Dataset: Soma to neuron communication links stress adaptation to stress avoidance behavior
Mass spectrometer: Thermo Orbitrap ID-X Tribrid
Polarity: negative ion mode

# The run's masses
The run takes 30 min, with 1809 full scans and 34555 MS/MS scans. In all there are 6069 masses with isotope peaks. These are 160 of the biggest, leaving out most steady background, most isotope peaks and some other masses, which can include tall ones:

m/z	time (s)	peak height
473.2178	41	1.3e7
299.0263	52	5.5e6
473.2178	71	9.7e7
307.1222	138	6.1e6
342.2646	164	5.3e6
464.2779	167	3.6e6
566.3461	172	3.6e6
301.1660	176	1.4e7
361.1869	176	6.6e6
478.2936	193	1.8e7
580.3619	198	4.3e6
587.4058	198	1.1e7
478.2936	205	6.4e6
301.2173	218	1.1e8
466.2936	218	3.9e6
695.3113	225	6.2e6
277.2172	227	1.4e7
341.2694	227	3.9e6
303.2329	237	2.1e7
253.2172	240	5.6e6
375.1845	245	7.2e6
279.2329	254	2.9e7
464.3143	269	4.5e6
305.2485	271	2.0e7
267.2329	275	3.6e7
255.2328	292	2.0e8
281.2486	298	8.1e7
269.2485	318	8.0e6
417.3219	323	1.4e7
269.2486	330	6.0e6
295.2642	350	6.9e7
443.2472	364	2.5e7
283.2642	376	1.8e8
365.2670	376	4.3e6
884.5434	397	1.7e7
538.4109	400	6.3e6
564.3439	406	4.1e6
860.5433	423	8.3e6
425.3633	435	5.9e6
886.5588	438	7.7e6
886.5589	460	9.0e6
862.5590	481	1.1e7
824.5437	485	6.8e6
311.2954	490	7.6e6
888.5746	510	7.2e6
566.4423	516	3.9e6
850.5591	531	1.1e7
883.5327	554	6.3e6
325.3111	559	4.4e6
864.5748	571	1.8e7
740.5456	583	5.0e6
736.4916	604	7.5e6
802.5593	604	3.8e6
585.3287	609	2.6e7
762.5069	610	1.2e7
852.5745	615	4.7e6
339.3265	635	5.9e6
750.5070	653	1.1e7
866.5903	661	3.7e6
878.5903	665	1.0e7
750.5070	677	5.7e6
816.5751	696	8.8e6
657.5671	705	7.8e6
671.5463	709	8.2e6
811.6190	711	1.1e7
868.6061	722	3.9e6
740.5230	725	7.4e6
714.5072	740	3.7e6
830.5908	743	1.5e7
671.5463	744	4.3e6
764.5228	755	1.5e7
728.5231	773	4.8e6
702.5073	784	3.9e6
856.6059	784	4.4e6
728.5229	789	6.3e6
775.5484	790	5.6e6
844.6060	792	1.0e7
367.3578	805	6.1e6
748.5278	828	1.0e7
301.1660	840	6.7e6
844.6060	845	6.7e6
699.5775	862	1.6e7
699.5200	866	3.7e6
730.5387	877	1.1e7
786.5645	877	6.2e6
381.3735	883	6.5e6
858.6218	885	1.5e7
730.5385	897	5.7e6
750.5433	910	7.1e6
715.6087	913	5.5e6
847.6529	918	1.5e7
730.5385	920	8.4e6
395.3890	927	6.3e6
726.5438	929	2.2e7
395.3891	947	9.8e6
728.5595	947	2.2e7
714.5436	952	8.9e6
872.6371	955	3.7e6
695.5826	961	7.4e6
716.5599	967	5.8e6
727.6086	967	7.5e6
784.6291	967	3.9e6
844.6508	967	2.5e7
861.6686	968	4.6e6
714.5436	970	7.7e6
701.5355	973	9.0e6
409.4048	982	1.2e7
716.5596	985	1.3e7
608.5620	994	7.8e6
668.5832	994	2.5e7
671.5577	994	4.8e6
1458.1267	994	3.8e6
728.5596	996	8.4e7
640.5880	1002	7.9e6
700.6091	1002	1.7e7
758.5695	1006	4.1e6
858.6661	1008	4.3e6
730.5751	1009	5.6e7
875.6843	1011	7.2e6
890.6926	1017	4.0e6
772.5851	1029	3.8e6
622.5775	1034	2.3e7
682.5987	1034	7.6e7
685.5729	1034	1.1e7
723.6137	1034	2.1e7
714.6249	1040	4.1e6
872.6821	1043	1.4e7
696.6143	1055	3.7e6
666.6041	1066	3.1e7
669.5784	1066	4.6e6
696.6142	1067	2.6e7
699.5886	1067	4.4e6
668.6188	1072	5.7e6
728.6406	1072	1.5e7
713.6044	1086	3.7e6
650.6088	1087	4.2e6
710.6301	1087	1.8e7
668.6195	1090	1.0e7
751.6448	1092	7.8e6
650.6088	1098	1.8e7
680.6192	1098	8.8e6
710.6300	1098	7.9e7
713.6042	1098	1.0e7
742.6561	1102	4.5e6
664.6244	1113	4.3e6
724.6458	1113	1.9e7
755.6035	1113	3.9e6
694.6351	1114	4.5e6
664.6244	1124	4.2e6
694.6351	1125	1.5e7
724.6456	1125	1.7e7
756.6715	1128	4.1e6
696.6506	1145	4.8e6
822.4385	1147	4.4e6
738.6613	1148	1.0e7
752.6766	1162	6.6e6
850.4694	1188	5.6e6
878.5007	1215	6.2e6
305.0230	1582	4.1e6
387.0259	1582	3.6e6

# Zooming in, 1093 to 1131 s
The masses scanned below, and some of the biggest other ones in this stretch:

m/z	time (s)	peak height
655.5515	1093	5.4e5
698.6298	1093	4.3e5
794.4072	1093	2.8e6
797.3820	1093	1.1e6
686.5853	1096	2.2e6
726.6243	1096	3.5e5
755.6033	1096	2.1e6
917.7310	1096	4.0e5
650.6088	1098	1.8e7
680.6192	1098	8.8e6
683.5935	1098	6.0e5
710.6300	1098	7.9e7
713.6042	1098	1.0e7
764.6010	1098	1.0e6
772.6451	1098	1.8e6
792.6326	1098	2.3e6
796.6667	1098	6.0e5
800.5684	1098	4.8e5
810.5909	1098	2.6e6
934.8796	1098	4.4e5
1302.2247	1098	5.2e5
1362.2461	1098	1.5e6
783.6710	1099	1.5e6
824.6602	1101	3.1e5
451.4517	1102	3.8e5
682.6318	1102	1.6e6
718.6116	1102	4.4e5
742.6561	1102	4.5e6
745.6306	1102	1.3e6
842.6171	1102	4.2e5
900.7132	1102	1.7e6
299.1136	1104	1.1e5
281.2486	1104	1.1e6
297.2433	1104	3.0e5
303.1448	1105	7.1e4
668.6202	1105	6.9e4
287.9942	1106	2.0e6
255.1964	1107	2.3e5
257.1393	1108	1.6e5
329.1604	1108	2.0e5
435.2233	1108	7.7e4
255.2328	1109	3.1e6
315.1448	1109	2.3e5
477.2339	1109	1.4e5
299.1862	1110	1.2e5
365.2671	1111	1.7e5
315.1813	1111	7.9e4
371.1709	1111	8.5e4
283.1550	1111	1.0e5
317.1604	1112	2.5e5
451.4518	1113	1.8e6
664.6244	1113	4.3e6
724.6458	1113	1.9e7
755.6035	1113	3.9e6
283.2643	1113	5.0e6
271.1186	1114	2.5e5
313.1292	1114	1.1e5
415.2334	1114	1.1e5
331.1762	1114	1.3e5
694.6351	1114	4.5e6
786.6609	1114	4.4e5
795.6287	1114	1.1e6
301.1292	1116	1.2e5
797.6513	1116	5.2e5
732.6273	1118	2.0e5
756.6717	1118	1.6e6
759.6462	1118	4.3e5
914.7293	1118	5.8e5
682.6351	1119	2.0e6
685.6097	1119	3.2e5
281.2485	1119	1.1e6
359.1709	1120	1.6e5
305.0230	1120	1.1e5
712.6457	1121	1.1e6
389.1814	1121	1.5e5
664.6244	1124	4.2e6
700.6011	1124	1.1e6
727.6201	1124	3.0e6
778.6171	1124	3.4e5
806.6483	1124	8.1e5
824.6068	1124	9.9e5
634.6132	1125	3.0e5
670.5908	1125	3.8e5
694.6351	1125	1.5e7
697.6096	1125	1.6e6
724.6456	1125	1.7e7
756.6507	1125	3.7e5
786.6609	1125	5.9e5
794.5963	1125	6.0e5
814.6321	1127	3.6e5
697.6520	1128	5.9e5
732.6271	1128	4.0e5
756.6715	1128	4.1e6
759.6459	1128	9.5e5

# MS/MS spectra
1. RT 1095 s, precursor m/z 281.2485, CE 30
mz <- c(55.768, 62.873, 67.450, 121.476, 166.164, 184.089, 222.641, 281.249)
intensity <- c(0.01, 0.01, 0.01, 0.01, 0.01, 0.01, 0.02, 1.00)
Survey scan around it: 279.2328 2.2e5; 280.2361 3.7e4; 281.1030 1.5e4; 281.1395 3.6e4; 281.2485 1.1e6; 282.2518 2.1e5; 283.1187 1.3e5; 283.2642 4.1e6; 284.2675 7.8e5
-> Tentative composition C18H33O2-. This scan alone may not settle the call.

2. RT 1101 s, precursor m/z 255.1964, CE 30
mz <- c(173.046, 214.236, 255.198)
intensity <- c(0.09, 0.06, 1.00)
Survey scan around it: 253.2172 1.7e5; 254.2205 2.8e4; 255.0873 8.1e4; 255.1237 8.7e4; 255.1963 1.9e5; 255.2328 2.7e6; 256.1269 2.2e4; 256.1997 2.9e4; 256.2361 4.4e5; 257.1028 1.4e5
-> Tentative composition C15H27O3-. This scan alone may not settle the call. The spectrum may be mixed.

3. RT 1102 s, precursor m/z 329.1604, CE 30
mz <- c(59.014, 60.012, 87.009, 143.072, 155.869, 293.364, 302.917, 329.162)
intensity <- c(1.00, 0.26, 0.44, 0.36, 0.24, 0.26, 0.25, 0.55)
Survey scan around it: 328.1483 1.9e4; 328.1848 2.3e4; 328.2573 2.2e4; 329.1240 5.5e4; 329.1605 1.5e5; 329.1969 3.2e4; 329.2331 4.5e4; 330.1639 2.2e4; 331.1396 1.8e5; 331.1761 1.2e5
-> Tentative composition C16H25O7-. This scan alone may not settle the call. (p = 0.83).
Peaks: 59.014 C2H3O2- | 87.009 C3H3O3- | 143.072 C7H11O3- loss of C9H14O4 | 329.162 C16H25O7- (precursor)

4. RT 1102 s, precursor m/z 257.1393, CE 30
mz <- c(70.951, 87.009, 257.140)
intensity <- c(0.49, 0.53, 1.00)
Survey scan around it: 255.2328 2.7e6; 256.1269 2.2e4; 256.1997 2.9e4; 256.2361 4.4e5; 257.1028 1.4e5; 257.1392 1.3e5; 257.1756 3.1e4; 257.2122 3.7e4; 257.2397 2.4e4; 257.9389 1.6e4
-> Ion formula C13H21O5-; adduct and structure open. This scan alone may not settle the call. (p = 0.95) The spectrum may be mixed.
Peaks: 87.009 C3H3O3- loss of C10H18O2 | 257.140 C13H21O5- (precursor)

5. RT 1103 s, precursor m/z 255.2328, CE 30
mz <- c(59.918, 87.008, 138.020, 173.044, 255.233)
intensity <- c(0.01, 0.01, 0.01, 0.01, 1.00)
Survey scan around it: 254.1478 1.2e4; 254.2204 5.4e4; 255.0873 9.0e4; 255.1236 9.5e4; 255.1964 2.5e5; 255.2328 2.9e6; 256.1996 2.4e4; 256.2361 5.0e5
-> Tentative composition C16H31O2-. This scan alone may not settle the call.

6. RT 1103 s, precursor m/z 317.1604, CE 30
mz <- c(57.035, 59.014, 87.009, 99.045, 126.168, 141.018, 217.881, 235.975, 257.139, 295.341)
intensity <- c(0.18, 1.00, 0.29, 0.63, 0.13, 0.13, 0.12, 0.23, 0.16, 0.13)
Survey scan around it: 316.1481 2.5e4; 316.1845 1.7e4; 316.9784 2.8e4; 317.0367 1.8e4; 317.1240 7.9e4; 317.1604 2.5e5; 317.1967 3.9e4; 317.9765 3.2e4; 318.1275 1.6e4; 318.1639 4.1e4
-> Tentative composition C15H25O7-. (p = 0.84).
Peaks: 57.035 C3H5O- | 59.014 C2H3O2- | 87.009 C3H3O3- | 99.045 C5H7O2- | 257.139 C13H21O5- loss of C2H4O2

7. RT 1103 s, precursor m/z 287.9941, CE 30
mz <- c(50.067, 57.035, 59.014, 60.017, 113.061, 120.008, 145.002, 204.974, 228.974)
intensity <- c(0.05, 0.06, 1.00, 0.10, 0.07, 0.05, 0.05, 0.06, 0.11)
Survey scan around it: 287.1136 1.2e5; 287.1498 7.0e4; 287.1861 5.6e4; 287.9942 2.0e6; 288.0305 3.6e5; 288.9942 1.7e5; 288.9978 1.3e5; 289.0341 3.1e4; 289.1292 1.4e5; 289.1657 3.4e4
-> Candidate ion formulas, none certain: C6H11NO8PS- 0.11. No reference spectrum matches.

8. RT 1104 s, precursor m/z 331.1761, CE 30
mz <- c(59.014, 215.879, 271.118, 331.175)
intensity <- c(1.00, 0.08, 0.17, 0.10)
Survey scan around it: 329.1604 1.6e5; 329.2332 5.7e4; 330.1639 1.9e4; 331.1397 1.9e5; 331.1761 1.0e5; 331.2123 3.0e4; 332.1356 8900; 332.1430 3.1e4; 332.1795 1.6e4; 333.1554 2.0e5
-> Tentative composition C16H27O7-. (p = 0.90) The spectrum may be mixed.
Peaks: 59.014 C2H3O2- | 271.118 C13H19O6- loss of C3H8O | 331.175 C16H27O7- (precursor)

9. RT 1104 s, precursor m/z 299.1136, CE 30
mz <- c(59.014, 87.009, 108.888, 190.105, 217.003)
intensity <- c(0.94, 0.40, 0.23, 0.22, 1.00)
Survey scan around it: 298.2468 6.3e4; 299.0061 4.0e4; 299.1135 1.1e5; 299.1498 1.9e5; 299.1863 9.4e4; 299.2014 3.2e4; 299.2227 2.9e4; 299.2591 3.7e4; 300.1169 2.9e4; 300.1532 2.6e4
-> Tentative composition C14H19O7-. This scan alone may not settle the call. The spectrum may be mixed.

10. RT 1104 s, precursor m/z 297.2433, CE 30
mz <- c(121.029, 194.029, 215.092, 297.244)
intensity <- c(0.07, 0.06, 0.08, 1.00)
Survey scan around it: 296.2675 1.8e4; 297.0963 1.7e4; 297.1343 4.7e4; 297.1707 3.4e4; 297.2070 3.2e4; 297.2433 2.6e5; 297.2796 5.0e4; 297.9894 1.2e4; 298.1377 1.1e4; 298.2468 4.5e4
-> Ion formula C18H33O3-; adduct and structure open. This scan alone may not settle the call.

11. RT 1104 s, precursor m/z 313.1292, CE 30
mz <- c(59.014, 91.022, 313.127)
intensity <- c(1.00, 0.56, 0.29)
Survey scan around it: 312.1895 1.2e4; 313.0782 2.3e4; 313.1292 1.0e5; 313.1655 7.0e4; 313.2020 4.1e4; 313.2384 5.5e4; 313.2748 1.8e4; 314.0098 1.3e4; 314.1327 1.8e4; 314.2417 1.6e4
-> Tentative composition C15H21O7-. Another ion of the same compound would help confirm this. (p = 0.90) The spectrum may be mixed.
Peaks: 59.014 C2H3O2- | 313.127 C15H21O7- (precursor)

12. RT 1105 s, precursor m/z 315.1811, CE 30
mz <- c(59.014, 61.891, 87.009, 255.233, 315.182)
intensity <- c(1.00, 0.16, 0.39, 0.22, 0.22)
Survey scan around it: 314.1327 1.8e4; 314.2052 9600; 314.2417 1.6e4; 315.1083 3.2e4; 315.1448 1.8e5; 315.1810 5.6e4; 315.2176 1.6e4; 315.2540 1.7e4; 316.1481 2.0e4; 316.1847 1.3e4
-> Tentative composition C16H27O6-. (p = 0.66) The spectrum may be mixed.
Peaks: 59.014 C2H3O2- | 87.009 C3H3O3- | 315.182 C16H27O6- (precursor)

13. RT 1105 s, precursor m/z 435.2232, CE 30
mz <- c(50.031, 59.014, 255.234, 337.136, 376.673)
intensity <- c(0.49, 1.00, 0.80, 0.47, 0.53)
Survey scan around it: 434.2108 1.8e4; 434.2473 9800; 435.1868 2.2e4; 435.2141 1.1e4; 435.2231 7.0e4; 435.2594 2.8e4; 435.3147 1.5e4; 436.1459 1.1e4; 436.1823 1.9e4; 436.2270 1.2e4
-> Tentative composition C20H35O10-. This scan alone may not settle the call. The spectrum may be mixed.

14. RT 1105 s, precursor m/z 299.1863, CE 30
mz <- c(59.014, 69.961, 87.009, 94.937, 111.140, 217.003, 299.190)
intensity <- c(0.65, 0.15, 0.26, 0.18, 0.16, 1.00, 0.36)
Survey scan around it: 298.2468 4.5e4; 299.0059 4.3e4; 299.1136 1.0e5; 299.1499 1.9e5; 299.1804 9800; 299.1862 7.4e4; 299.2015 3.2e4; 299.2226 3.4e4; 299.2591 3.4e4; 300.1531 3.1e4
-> Ion formula C16H27O5-; adduct and structure open. Another ion of the same compound would help confirm this. The spectrum may be mixed.

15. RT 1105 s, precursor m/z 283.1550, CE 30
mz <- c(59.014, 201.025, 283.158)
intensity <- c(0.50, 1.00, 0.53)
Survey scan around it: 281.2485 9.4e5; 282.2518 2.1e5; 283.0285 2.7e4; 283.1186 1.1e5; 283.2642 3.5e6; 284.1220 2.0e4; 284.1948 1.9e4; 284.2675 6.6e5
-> Tentative composition C15H23O5-. This scan alone may not settle the call. The spectrum may be mixed.

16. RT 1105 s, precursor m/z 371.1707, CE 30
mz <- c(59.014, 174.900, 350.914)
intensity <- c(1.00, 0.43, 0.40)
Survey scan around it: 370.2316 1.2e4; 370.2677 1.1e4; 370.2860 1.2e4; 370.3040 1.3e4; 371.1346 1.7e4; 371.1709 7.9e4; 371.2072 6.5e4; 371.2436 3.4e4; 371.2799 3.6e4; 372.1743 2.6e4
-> Tentative composition C18H27O8-. (p = 0.85) The spectrum may be mixed.
Peaks: 59.014 C2H3O2-

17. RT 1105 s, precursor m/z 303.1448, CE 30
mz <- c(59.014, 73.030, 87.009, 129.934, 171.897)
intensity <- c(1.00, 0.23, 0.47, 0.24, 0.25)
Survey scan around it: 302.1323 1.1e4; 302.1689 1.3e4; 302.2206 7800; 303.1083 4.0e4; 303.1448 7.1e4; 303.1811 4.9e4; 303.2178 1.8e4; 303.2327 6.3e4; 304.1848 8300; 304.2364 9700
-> Tentative composition C14H23O7-. (p = 0.55) The spectrum may be mixed.
Peaks: 59.014 C2H3O2- | 73.030 C3H5O2- | 87.009 C3H3O3-

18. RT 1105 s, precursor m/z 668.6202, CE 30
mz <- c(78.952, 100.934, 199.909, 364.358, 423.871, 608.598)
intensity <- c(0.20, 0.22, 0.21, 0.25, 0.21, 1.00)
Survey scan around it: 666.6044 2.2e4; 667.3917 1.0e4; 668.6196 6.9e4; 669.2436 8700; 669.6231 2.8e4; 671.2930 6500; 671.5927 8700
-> Tentatively the lipid Cer 39:0;O2 (C39H79NO3, [M+CH3COO]-). This scan alone may not settle the call. (p = 0.67).
Peaks: 364.358 C24H46NO- | 608.598 C39H78NO3- loss of C2H4O2

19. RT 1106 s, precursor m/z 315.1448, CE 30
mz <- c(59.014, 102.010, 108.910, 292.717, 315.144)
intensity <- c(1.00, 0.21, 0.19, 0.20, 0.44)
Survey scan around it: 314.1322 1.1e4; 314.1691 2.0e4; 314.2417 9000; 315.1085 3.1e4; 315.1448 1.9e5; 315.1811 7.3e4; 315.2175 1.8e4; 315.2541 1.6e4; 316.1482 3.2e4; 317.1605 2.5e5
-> Ion formula C15H23O7-; adduct and structure open. This scan alone may not settle the call. (p = 0.93).
Peaks: 59.014 C2H3O2- | 315.144 C15H23O7- (precursor)

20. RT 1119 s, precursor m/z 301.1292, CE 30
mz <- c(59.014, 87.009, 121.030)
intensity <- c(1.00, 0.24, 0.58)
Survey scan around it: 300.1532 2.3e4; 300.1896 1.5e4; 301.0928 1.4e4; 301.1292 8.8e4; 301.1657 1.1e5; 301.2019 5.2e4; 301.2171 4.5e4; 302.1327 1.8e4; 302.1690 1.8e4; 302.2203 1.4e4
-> Tentative composition C14H21O7-. (p = 0.68) The spectrum may be mixed.
Peaks: 59.014 C2H3O2- | 87.009 C3H3O3- | 121.030 C7H5O2- loss of C7H16O5

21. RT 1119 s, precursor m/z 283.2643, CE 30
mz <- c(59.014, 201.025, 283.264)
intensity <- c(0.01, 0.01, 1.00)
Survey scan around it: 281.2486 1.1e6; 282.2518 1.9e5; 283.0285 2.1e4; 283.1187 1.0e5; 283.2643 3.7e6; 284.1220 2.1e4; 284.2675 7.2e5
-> Ion formula C18H35O2-; adduct and structure open.

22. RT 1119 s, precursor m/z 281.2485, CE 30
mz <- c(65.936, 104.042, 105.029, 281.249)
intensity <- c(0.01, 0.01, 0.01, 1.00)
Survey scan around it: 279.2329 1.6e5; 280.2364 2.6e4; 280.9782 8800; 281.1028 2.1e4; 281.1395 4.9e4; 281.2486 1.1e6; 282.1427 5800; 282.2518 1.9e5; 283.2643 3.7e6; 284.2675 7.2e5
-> Tentative composition C18H33O2-. May be an in-source fragment.

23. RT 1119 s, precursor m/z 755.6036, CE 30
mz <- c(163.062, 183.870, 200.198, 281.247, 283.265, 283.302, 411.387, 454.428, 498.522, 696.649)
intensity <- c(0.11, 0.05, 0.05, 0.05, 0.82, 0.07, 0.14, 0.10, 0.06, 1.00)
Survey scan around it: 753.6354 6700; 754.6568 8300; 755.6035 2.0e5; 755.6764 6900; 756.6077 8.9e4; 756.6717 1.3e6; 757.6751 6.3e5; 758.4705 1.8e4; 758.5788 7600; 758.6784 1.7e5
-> Tentative composition C44H83O9-. This scan alone may not settle the call.

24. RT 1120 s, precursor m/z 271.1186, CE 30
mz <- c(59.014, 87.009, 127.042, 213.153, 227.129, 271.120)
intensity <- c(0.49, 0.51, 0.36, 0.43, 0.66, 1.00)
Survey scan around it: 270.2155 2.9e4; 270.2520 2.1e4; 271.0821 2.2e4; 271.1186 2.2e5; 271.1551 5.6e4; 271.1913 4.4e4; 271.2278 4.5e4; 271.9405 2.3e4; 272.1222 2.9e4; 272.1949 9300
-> Tentative composition C13H19O6-. (p = 0.73).
Peaks: 59.014 C2H3O2- | 87.009 C3H3O3- loss of C10H16O3 | 227.129 C12H19O4- loss of CO2 | 271.120 C13H19O6- (precursor)
Candidates for C13H20O6 [M-H]-, with the chance of each: Asperitaconic acid B, C=C(C(=O)O)C(CCCCCCOC(C)=O)C(=O)O 17% | 6-Acetoxy-piliformic-acid, CC(=O)OCCCCCC=C(C(=O)O)C(C)C(=O)O 5% | tensyuic acid C, C=C(C(=O)O)C(CCCCCC(=O)OCC)C(=O)O 4% | other 74%

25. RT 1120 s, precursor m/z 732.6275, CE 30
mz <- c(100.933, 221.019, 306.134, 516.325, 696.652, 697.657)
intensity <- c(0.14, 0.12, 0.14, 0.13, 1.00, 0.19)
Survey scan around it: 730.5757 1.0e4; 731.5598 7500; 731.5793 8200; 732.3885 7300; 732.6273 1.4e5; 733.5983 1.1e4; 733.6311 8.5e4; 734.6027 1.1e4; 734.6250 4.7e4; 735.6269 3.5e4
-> Likely formula C43H87NO5 ([M+Cl]-, ion C43H87ClNO5-). This scan alone may not settle the call. (p = 0.86).
Peaks: 696.652 C43H86NO5- loss of HCl

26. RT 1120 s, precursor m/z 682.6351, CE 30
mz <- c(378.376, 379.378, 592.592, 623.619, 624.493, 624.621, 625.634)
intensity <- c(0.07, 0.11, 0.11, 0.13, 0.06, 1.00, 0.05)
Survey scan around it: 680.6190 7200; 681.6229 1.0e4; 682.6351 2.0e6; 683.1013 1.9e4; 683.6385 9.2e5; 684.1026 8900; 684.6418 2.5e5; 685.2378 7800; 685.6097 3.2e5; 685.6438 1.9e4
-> Reads as inorganic or metal-containing ion. (p = 0.80)

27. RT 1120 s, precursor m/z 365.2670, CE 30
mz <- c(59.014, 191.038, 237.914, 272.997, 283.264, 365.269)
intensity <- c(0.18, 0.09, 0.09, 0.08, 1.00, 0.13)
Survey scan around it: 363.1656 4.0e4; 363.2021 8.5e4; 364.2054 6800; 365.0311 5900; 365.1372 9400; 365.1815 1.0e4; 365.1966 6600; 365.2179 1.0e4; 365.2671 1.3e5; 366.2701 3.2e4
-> Candidate ion formulas, none certain: C20H36F3O2- 0.14. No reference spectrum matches.

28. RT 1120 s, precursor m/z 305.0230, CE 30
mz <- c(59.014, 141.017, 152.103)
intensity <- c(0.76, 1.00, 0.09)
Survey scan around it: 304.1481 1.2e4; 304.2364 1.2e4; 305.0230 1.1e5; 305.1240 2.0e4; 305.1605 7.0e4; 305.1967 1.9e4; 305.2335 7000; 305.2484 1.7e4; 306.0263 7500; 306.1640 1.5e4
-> Probably not a sample metabolite as such: salt cluster ion, C8H12O8Na3-. This scan alone may not settle the call. (p = 0.95) The spectrum may be mixed.

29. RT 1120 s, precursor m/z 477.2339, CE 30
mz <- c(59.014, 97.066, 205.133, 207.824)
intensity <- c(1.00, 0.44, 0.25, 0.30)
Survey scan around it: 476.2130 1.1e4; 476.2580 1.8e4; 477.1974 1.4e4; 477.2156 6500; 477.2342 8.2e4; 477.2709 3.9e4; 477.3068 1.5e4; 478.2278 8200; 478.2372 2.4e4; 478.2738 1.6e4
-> Tentative composition C22H37O11-. This scan alone may not settle the call. (p = 0.86).
Peaks: 59.014 C2H3O2- | 97.066 C6H9O-

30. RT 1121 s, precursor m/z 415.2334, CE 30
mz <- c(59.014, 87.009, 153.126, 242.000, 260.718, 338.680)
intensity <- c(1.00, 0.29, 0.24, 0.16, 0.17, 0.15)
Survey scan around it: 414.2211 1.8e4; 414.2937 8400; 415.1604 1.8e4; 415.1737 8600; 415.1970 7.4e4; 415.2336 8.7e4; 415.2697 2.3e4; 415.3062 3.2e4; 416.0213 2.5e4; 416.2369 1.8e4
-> Tentative composition C21H35O8-. (p = 0.78) The spectrum may be mixed.
Peaks: 59.014 C2H3O2- | 87.009 C3H3O3-

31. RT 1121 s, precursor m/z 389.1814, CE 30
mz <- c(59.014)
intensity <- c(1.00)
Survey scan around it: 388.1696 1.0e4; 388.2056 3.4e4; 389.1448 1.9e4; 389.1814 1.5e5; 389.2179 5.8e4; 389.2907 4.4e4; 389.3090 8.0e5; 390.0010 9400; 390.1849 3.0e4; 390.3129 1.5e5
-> Tentative composition C18H29O9-. (p = 0.67) The spectrum may be mixed.
Peaks: 59.014 C2H3O2-

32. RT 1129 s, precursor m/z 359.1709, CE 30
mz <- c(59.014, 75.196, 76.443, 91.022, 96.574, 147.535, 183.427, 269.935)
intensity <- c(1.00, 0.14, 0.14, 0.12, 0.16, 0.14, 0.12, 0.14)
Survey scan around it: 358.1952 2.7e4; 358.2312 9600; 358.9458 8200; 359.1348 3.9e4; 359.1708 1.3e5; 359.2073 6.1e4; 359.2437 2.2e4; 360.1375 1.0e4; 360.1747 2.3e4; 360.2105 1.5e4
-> Tentative composition C17H27O8-. (p = 0.85) The spectrum may be mixed.
Peaks: 59.014 C2H3O2-

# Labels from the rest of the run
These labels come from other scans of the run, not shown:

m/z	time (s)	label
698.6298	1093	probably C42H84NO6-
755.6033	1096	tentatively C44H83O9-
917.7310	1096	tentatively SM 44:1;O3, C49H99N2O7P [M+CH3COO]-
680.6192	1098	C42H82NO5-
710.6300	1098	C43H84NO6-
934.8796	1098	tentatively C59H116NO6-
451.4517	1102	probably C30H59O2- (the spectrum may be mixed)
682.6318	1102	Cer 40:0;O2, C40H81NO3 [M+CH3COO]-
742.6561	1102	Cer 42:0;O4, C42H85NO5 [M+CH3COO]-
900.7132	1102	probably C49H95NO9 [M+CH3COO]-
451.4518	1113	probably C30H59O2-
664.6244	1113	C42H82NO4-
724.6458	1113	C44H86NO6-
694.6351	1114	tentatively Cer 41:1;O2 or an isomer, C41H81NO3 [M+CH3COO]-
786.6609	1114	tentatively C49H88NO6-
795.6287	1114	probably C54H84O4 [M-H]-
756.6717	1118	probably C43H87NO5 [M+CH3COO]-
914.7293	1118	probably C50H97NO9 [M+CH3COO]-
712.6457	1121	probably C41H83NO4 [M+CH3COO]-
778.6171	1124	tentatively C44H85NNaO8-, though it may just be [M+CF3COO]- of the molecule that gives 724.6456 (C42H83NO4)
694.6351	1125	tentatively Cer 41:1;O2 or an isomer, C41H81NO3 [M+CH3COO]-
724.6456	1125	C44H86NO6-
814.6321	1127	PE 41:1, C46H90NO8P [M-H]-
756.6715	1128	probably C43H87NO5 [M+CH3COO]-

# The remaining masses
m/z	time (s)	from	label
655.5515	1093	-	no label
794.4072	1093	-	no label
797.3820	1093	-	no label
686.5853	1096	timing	probably [M+Cl]- of the molecule that gives 710.6300 (C41H81NO4)
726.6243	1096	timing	probably [M+HCOO]- of the molecule that gives 680.6192 (C42H83NO5)
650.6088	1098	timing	probably [M-H]- of the molecule that gives 710.6300 (C41H81NO4)
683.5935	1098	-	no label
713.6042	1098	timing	probably [M+NO3]- of the molecule that gives 710.6300 (C41H81NO4)
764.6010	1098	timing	probably [M+CF3COO]- of the molecule that gives 710.6300 (C41H81NO4)
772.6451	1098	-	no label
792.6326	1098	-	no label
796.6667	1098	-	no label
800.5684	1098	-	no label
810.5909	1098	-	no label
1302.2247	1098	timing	probably [2M-H]- of the molecule that gives 710.6300 (C41H81NO4)
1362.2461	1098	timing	probably [2M-H]- of the molecule that gives 680.6192 (C42H83NO5)
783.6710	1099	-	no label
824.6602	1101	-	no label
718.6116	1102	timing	probably [M+Cl]- of the molecule that gives 742.6561 (Cer 42:0;O4)
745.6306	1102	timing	probably [M+NO3]- of the molecule that gives 742.6561 (Cer 42:0;O4)
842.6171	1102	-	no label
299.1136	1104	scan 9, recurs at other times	tentatively C14H19O7- (the spectrum may be mixed) (perhaps background, or a peak's tail)
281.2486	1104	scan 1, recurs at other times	tentatively C18H33O2- (perhaps background, or a peak's tail)
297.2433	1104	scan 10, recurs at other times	probably C18H33O3- (perhaps background, or a peak's tail)
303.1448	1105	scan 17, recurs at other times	tentatively C14H23O7- (the spectrum may be mixed) (perhaps background, or a peak's tail)
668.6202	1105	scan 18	tentatively Cer 39:0;O2, C39H79NO3 [M+CH3COO]-
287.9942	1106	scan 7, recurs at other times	no label (perhaps background, or a peak's tail)
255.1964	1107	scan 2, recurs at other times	tentatively C15H27O3- (the spectrum may be mixed) (perhaps background, or a peak's tail)
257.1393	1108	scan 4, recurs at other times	probably C13H21O5- (the spectrum may be mixed) (perhaps background, or a peak's tail)
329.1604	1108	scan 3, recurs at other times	tentatively C16H25O7- (perhaps background, or a peak's tail)
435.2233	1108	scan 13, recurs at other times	tentatively C20H35O10- (the spectrum may be mixed) (perhaps background, or a peak's tail)
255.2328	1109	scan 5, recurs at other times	tentatively C16H31O2- (perhaps background, or a peak's tail)
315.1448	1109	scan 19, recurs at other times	probably C15H23O7- (perhaps background, or a peak's tail)
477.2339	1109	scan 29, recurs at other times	tentatively C22H37O11- (perhaps background, or a peak's tail)
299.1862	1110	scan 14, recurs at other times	probably C16H27O5- (the spectrum may be mixed) (perhaps background, or a peak's tail)
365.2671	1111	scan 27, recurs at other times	no label (perhaps background, or a peak's tail)
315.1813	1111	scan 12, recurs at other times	tentatively C16H27O6- (the spectrum may be mixed) (perhaps background, or a peak's tail)
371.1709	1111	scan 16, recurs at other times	tentatively C18H27O8- (the spectrum may be mixed) (perhaps background, or a peak's tail)
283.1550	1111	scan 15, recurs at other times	tentatively C15H23O5- (the spectrum may be mixed) (perhaps background, or a peak's tail)
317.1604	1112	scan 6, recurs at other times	tentatively C15H25O7- (perhaps background, or a peak's tail)
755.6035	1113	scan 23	tentatively C44H83O9-
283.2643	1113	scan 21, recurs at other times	probably C18H35O2- (perhaps background, or a peak's tail)
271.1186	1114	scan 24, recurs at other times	tentatively C13H19O6- (perhaps background, or a peak's tail)
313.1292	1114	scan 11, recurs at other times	tentatively C15H21O7- (the spectrum may be mixed) (perhaps background, or a peak's tail)
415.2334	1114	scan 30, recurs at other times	tentatively C21H35O8- (the spectrum may be mixed) (perhaps background, or a peak's tail)
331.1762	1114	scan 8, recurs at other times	tentatively C16H27O7- (the spectrum may be mixed) (perhaps background, or a peak's tail)
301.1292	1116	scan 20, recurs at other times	tentatively C14H21O7- (the spectrum may be mixed) (perhaps background, or a peak's tail)
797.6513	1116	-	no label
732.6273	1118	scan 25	probably C43H87NO5 [M+Cl]-
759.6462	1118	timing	probably [M+NO3]- of the molecule that gives 732.6273 (C43H87NO5)
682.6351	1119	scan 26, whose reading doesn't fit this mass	no label
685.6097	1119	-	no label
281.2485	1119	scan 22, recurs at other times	tentatively C18H33O2- (perhaps background, or a peak's tail)
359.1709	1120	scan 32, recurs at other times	tentatively C17H27O8- (the spectrum may be mixed) (perhaps background, or a peak's tail)
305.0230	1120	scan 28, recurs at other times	probably a salt cluster ion (perhaps background, or a peak's tail)
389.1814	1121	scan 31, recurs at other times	tentatively C18H29O9- (the spectrum may be mixed) (perhaps background, or a peak's tail)
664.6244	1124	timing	probably [M-H]- of the molecule that gives 724.6456 (C42H83NO4)
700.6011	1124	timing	probably [M+Cl]- of the molecule that gives 724.6456 (C42H83NO4)
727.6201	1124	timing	probably [M+NO3]- of the molecule that gives 724.6456 (C42H83NO4)
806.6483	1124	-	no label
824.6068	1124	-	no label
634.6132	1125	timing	probably [M-H]- of the molecule that gives 694.6351 (tentatively Cer 41:1;O2 or an isomer)
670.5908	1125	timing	probably [M+Cl]- of the molecule that gives 694.6351 (tentatively Cer 41:1;O2 or an isomer)
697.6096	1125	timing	probably [M+NO3]- of the molecule that gives 694.6351 (tentatively Cer 41:1;O2 or an isomer)
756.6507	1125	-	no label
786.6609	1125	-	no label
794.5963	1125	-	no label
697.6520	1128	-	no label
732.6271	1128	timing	probably [M+Cl]- of the molecule that gives 756.6715 (C43H87NO5)
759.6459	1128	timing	probably [M+NO3]- of the molecule that gives 756.6715 (C43H87NO5)

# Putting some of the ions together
- At 1098 s, 6 masses probably come from one molecule, C41H81NO4: 710.6300 [M+CH3COO]-, 650.6088 [M-H]-, 686.5853 [M+Cl]-, 713.6042 [M+NO3]-, 764.6010 [M+CF3COO]- and 1302.2247 [2M-H]-.
- At 1098 s, 3 masses probably come from one molecule, C42H83NO5: 680.6192 [M-H]-, 726.6243 [M+HCOO]- and 1362.2461 [2M-H]-.
- At 1102 s, 3 masses probably come from one molecule, Cer 42:0;O4 (C42H85NO5): 742.6561 [M+CH3COO]-, 718.6116 [M+Cl]- and 745.6306 [M+NO3]-.
- At 1118 s, 2 masses probably come from one molecule, C43H87NO5: 732.6273 [M+Cl]- and 759.6462 [M+NO3]-.
- At 1125 s, 4 masses probably come from one molecule, tentatively Cer 41:1;O2 or an isomer (C41H81NO3): 694.6351 [M+CH3COO]-, 634.6132 [M-H]-, 670.5908 [M+Cl]- and 697.6096 [M+NO3]-.
- At 1125 s, 4 masses probably come from one molecule, C42H83NO4: 724.6456 [M+CH3COO]-, 664.6244 [M-H]-, 700.6011 [M+Cl]- and 727.6201 [M+NO3]-.
- At 1128 s, 3 masses probably come from one molecule, C43H87NO5: 756.6715 [M+CH3COO]-, 732.6271 [M+Cl]- and 759.6459 [M+NO3]-.